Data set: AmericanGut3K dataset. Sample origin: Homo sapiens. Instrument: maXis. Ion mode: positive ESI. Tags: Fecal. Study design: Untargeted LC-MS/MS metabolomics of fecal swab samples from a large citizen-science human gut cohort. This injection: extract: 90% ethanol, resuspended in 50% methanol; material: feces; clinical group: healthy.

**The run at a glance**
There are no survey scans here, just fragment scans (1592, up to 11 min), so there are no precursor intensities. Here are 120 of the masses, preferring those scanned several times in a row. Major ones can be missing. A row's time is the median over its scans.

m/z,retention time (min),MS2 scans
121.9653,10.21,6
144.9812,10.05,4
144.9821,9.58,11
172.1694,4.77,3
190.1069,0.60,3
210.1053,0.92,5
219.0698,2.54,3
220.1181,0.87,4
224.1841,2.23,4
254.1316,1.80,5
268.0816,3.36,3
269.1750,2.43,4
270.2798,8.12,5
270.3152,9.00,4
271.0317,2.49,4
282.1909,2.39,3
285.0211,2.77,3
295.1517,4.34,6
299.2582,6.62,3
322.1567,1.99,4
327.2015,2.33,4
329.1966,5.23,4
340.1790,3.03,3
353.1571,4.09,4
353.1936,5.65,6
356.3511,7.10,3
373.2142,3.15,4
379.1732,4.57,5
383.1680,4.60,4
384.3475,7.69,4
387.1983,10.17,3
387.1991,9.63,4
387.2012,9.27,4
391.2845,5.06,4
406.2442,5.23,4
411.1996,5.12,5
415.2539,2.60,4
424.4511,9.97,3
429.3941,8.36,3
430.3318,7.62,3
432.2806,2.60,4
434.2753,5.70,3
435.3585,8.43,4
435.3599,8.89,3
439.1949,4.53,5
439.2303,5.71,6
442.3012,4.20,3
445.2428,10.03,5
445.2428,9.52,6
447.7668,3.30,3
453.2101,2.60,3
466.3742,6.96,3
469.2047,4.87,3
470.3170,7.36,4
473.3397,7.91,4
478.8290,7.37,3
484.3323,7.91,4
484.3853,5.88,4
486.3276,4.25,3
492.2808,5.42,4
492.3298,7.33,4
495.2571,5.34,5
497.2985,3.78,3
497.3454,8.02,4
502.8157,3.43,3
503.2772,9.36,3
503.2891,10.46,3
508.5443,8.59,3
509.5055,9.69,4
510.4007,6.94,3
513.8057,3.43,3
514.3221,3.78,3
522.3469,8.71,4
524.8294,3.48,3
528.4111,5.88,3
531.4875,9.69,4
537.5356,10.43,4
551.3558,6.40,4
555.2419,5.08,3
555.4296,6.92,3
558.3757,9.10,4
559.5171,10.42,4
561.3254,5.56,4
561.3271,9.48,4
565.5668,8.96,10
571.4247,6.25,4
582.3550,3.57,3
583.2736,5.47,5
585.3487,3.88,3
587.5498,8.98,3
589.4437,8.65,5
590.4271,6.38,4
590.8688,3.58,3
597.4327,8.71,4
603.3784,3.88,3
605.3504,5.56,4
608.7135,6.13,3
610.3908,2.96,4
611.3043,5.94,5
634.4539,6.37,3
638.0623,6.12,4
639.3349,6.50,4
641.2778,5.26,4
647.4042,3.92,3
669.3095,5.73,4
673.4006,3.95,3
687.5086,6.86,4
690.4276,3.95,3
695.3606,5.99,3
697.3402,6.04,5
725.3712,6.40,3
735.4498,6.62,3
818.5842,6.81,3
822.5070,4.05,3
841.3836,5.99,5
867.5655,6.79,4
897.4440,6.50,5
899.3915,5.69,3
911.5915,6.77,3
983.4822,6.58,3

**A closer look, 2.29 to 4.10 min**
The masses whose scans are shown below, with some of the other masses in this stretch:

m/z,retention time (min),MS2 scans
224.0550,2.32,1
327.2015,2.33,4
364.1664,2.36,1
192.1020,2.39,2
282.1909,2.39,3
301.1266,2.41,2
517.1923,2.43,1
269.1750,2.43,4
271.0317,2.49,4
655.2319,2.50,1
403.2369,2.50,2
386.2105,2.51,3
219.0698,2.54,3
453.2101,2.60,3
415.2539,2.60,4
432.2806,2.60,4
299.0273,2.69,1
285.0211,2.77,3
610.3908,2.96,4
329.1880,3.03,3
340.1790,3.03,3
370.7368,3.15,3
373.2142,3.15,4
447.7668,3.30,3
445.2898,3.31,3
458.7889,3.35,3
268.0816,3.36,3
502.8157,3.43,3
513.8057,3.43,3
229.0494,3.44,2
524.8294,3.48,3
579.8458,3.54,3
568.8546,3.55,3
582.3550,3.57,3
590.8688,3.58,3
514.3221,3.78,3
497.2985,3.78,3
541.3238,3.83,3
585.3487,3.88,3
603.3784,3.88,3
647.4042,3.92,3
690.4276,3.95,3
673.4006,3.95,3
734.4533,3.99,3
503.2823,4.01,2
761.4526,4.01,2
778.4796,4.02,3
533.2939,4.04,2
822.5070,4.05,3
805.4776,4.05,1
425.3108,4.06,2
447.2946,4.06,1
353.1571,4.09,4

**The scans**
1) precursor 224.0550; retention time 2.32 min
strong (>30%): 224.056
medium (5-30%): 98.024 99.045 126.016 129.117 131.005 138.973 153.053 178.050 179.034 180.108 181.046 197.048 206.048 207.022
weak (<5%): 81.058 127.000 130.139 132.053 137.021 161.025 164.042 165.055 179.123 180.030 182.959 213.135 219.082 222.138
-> Losses from the precursor: CH3NO to 179.034, CH2O2 to 178.050. Fragments with one fitting formula: 99.045 C5H7O2+, 98.024 C4H4NO2+. No confident formula. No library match.

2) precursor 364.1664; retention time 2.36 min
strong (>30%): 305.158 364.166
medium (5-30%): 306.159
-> Ion formula C21H22N3O3+; adduct and structure open. This scan alone may not settle the call.

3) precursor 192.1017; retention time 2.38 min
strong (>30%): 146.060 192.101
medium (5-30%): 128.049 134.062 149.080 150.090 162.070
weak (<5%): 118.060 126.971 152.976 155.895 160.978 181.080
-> Best ion formula, uncertain: C11H14NO2+. This scan alone may not settle the call. (p = 0.87).
Assigned peaks: 192.101 C11H14NO2+ (precursor); 150.090 C9H12NO+ (loss of C2H2O); 146.060 C9H8NO+ (loss of C2H6O); 128.049 C9H6N+

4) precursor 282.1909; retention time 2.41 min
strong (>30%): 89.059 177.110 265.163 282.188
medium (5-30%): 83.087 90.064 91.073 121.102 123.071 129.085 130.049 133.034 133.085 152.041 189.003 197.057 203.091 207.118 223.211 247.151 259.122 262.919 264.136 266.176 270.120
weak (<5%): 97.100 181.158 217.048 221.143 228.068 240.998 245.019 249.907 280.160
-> Losses from the precursor: NH3 to 265.163. Fragments with one fitting formula: 121.102 C9H13+, 89.059 C4H9O2+. Often a marker: 89.059 (polyethylene glycol unit); isomers are possible. No confident formula. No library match.

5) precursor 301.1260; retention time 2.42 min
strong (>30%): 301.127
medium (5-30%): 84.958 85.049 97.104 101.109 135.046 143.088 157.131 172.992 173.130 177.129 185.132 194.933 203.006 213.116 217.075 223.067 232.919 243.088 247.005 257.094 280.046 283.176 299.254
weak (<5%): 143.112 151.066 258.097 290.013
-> Ion formula C12H22NaO7+; adduct and structure open. This ion alone may not settle the call.

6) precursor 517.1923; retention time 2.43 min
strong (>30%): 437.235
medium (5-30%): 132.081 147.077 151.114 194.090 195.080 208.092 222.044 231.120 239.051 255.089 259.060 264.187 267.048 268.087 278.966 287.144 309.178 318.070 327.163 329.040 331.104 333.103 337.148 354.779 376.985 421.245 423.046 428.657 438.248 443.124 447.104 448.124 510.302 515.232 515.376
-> Best ion formula, uncertain: C18H38NaO13S+. This ion alone may not settle the call. (p = 0.71).
Assigned peaks: 437.235 C18H38NaO10+ (loss of SO3); 337.148 C12H26NaO9+ (loss of C6H12O4S); 333.103 C10H21O12+ (loss of C8H17NaOS); 331.104 C11H23O9S+ (loss of C7H15NaO4); 278.966 C4H7O12S+; 255.089 C9H19O6S+

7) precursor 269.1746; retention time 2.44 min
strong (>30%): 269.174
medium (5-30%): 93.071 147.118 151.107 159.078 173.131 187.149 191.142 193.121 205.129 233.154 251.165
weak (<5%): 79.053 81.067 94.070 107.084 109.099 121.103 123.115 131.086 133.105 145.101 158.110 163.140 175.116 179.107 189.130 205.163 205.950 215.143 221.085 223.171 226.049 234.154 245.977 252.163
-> Losses from the precursor: 2 H2O to 233.154, 3 H2O to 215.143. Tentative formulas, best first: C15H25O4+ 0.93. The first would be C15H24O4 as [M+H]+. Assuming C15H25O4+: fragments: 251.165 C15H23O3+, 233.154 C15H21O2+, 215.143 C15H19O+, 193.121 C12H17O2+, 191.142 C13H19O+, 179.107 C11H15O2+, 173.131 C13H17+, 145.101 C11H13+, 131.086 C10H11+. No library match.

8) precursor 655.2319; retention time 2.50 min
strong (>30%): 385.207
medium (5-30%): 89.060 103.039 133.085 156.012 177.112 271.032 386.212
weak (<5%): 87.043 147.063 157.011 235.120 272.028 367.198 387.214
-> Fragments with one fitting formula: 103.039 C4H7O3+, 89.060 C4H9O2+. No confident formula. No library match.

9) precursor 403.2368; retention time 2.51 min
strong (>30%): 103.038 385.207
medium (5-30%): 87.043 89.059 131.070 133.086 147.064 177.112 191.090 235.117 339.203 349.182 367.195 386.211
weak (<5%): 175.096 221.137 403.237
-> Reads as magnesium adduct ion (MgC14H36N4O6Na+). (p = 0.73)

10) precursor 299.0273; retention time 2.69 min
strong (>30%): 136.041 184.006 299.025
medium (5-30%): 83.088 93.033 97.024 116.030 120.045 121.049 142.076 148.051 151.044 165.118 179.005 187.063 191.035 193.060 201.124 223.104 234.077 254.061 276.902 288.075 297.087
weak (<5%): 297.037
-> Likely formula C10H10N4O3S2 ([M+H]+, ion C10H11N4O3S2+). (p = 0.92). Class: Benzene and substituted derivatives.
Candidates for C10H10N4O3S2 [M+H]+, with the chance of each: Cc1nnc(NS(=O)(=O)c2ccc(NC=O)cc2)s1 (in silico) (0.22); none of these (0.78)
Assigned peaks: 299.025 C10H11N4O3S2+ (precursor); 193.060 C9H9N2O3+ (loss of CH2N2S2); 184.006 C7H6NO3S+ (loss of C3H5N3S); 151.044 C8H9NS+•; 120.045 C7H6NO+ (loss of C3H5N3O2S2); 93.033 C6H5O+

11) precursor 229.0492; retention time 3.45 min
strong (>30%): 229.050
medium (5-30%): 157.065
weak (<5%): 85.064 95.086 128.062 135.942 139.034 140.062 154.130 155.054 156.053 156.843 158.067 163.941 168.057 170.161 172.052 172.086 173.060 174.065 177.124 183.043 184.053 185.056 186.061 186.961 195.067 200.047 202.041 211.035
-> Likely formula C13H8O4 ([M+H]+, ion C13H9O4+). (p = 0.90).
Candidates for C13H8O4 [M+H]+, with the chance of each: Urolithin, O=c1oc2cc(O)ccc2c2ccc(O)cc12 (0.35); none of these (0.65)
Assigned peaks: 229.050 C13H9O4+ (precursor); 183.043 C12H7O2+ (loss of CH2O2); 173.060 C11H9O2+ (loss of C2O2); 157.065 C11H9O+ (loss of C2O3); 128.062 C10H8+•

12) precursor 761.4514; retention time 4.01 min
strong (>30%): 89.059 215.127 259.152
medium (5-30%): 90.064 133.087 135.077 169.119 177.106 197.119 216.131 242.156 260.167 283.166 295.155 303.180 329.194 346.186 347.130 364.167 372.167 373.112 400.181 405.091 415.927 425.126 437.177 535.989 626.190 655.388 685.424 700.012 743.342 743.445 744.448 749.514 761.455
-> Likely formula C35H68O17 ([M+H]+, ion C35H69O17+). This scan alone may not settle the call. (p = 0.87).
Candidates for C35H68O17 [M+H]+, with the chance of each: O=C(O)CCCCCCCC(=O)OCCOCCOCCOCCOCCOCCOCCOCCOCCOCCOCCOCCOCCO (in silico) (0.15); none of these (0.85)
Assigned peaks: 761.455 C35H69O17+ (precursor); 655.388 C31H59O14+ (loss of C4H10O3); 373.112 C16H21O10+; 329.194 C17H29O6+; 303.180 C15H27O6+; 295.155 C16H23O5+; 259.152 C13H23O5+; 215.127 C11H19O4+; 89.059 C4H9O2+

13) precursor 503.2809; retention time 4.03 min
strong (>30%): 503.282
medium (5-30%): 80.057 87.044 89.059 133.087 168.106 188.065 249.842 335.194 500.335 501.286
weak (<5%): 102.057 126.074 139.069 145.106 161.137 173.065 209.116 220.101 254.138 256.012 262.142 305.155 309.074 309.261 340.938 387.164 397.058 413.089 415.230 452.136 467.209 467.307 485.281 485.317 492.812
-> Best ion formula, uncertain: C23H44NaO10+. This ion alone may not settle the call.

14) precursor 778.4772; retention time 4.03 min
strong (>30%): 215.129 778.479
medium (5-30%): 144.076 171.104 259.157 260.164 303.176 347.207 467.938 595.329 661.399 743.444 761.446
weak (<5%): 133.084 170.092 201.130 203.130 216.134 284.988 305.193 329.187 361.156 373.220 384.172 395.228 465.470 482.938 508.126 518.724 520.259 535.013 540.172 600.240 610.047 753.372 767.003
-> Elutes with scan 12, and together they fit one molecule, C35H68O17, as [M+H]+ there and [M+NH4]+ here. That would make the ion C35H72NO17+.
Assigned peaks: 778.479 C35H72NO17+ (precursor); 761.446 C35H69O17+ (loss of NH3); 743.444 C35H67O16+ (loss of H2O + NH3); 661.399 C30H61O15+ (loss of C5H11NO2); 395.228 C18H35O9+; 373.220 C19H33O7+; 347.207 C17H31O7+; 260.164 C16H22NO2+; 259.157 C16H21NO2+•; 215.129 C14H17NO+•

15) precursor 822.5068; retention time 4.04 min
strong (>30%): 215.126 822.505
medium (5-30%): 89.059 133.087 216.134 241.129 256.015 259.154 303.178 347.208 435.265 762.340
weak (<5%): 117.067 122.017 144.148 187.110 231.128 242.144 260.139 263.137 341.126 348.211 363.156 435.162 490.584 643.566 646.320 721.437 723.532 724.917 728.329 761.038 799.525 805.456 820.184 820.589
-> Likely formula C37H72O18 ([M+NH4]+, ion C37H76NO18+). This scan alone may not settle the call. (p = 0.85).
Candidates for C37H72O18 [M+NH4]+, with the chance of each: O=C(O)CCCCCCCC(=O)OCCOCCOCCOCCOCCOCCOCCOCCOCCOCCOCCOCCOCCOCCO (in silico) (0.16); none of these (0.84)
Assigned peaks: 822.505 C37H76NO18+ (precursor); 435.265 C32H35O+; 347.208 C20H29NO4+•; 303.178 C15H27O6+; 259.154 C13H23O5+; 241.129 C9H21O7+; 215.126 C11H19O4+; 89.059 C4H9O2+

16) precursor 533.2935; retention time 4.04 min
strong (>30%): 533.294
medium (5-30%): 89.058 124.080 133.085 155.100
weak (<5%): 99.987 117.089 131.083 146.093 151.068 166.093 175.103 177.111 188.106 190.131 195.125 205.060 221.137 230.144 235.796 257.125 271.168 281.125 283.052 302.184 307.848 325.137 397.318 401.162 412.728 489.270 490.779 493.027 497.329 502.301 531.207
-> Best ion formula, uncertain: C26H45O11+. This scan alone may not settle the call.

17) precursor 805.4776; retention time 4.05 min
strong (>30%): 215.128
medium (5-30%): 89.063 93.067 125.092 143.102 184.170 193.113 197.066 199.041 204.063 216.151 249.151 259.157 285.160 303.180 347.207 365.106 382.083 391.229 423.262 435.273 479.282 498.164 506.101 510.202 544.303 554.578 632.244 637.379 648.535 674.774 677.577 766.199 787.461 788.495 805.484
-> Elutes with scan 15, and the two masses fit one molecule, C37H72O18, as [M+NH4]+ there and [M+H]+ here. So this ion is probably C37H73O18+.
Assigned peaks: 805.484 C37H73O18+ (precursor); 479.282 C23H43O10+; 435.273 C25H39O6+; 391.229 C19H35O8+; 365.106 C14H21O11+; 347.207 C17H31O7+; 303.180 C15H27O6+; 216.151 C15H20O+•; 215.128 C11H19O4+; 197.066 C6H13O7+

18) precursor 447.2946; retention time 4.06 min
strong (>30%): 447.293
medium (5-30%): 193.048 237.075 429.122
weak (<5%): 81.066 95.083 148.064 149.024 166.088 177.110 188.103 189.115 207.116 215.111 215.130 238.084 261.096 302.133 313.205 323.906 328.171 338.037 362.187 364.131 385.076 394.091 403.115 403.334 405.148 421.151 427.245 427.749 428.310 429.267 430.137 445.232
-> Best ion formula, uncertain: C21H44NaO8+. This ion alone may not settle the call.

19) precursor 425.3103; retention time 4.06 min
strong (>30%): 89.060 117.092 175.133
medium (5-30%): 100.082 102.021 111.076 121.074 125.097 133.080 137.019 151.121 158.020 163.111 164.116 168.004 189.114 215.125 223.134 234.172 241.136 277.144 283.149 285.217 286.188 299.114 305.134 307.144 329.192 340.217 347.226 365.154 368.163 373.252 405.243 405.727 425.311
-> Best ion formula, uncertain: C21H45O8+.

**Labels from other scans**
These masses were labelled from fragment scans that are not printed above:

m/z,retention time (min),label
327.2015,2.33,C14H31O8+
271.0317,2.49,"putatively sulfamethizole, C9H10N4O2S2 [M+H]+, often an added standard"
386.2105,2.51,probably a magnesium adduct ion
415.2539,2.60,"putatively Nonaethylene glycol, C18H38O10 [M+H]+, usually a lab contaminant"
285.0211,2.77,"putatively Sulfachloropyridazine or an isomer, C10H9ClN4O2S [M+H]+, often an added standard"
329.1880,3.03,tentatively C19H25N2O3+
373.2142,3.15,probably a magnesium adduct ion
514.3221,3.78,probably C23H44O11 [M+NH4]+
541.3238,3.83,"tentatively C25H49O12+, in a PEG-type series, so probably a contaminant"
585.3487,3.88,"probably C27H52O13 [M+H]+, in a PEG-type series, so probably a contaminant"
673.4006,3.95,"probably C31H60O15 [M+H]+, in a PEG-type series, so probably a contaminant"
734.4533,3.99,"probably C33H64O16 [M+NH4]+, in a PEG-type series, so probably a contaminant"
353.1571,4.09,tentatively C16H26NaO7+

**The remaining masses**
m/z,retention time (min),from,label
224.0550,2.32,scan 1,no label
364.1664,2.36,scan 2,probably C21H22N3O3+
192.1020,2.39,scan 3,tentatively C11H14NO2+
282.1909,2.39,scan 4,no label
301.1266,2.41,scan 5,probably C12H22NaO7+
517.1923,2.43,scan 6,tentatively C18H38NaO13S+
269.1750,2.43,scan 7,no label
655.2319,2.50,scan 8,no label
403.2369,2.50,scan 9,probably a magnesium adduct ion
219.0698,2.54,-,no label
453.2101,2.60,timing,"probably [M+K]+ of the molecule that gives 415.2539 (putatively Nonaethylene glycol), usually a lab contaminant"
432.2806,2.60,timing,"probably [M+NH4]+ of the molecule that gives 415.2539 (putatively Nonaethylene glycol), usually a lab contaminant"
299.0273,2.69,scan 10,probably C10H10N4O3S2 [M+H]+
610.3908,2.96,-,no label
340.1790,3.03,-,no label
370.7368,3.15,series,"probably an ethoxylated polymer, in a series 44.026 Da apart in neutral mass"
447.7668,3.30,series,"probably an ethoxylated polymer, in a series 44.026 Da apart in neutral mass"
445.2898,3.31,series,"probably an ethoxylated polymer, in a series 44.026 Da apart in neutral mass"
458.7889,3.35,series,"probably an ethoxylated polymer, in a series 44.026 Da apart in neutral mass"
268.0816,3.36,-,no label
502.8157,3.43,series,"probably an ethoxylated polymer, in a series 44.026 Da apart in neutral mass"
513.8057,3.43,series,"probably an ethoxylated polymer, in a series 44.026 Da apart in neutral mass"
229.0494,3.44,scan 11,probably C13H8O4 [M+H]+
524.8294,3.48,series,"probably an ethoxylated polymer, in a series 44.026 Da apart in neutral mass"
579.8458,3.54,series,"probably an ethoxylated polymer, in a series 44.026 Da apart in neutral mass"
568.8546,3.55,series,"probably an ethoxylated polymer, in a series 44.026 Da apart in neutral mass"
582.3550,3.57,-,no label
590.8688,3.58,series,"probably an ethoxylated polymer, in a series 44.026 Da apart in neutral mass"
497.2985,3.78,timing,probably [M+H]+ of the molecule that gives 514.3221 (C23H44O11)
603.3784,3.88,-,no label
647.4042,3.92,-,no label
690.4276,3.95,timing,"probably [M+NH4]+ of the molecule that gives 673.4006 (C31H60O15), in a PEG-type series, so probably a contaminant"
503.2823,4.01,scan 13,tentatively C23H44NaO10+
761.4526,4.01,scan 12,"probably C35H68O17 [M+H]+, in a PEG-type series, so probably a contaminant"
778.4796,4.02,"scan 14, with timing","probably [M+NH4]+ of the molecule that gives 761.4526 (C35H68O17), in a PEG-type series, so probably a contaminant"
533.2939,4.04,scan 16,tentatively C26H45O11+
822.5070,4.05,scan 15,"probably C37H72O18 [M+NH4]+, in a PEG-type series, so probably a contaminant"
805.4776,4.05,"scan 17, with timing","probably [M+H]+ of the molecule that gives 822.5070 (C37H72O18), in a PEG-type series, so probably a contaminant"
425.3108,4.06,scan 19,tentatively C21H45O8+
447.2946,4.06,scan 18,tentatively C21H44NaO8+

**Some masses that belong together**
- At 2.60 min, 3 masses probably come from one molecule, putatively Nonaethylene glycol (C18H38O10), usually a lab contaminant: 415.2539 [M+H]+, 432.2806 [M+NH4]+ and 453.2101 [M+K]+.
- At 3.78 min, 2 masses probably come from one molecule, C23H44O11: 514.3221 [M+NH4]+ and 497.2985 [M+H]+.
- At 3.95 min, 2 masses probably come from one molecule, C31H60O15, in a PEG-type series, so probably a contaminant: 673.4006 [M+H]+ and 690.4276 [M+NH4]+.
- At 4.01 min, 2 masses probably come from one molecule, C35H68O17, in a PEG-type series, so probably a contaminant: 761.4526 [M+H]+ and 778.4796 [M+NH4]+.
- At 4.05 min, 2 masses probably come from one molecule, C37H72O18, in a PEG-type series, so probably a contaminant: 822.5070 [M+NH4]+ and 805.4776 [M+H]+.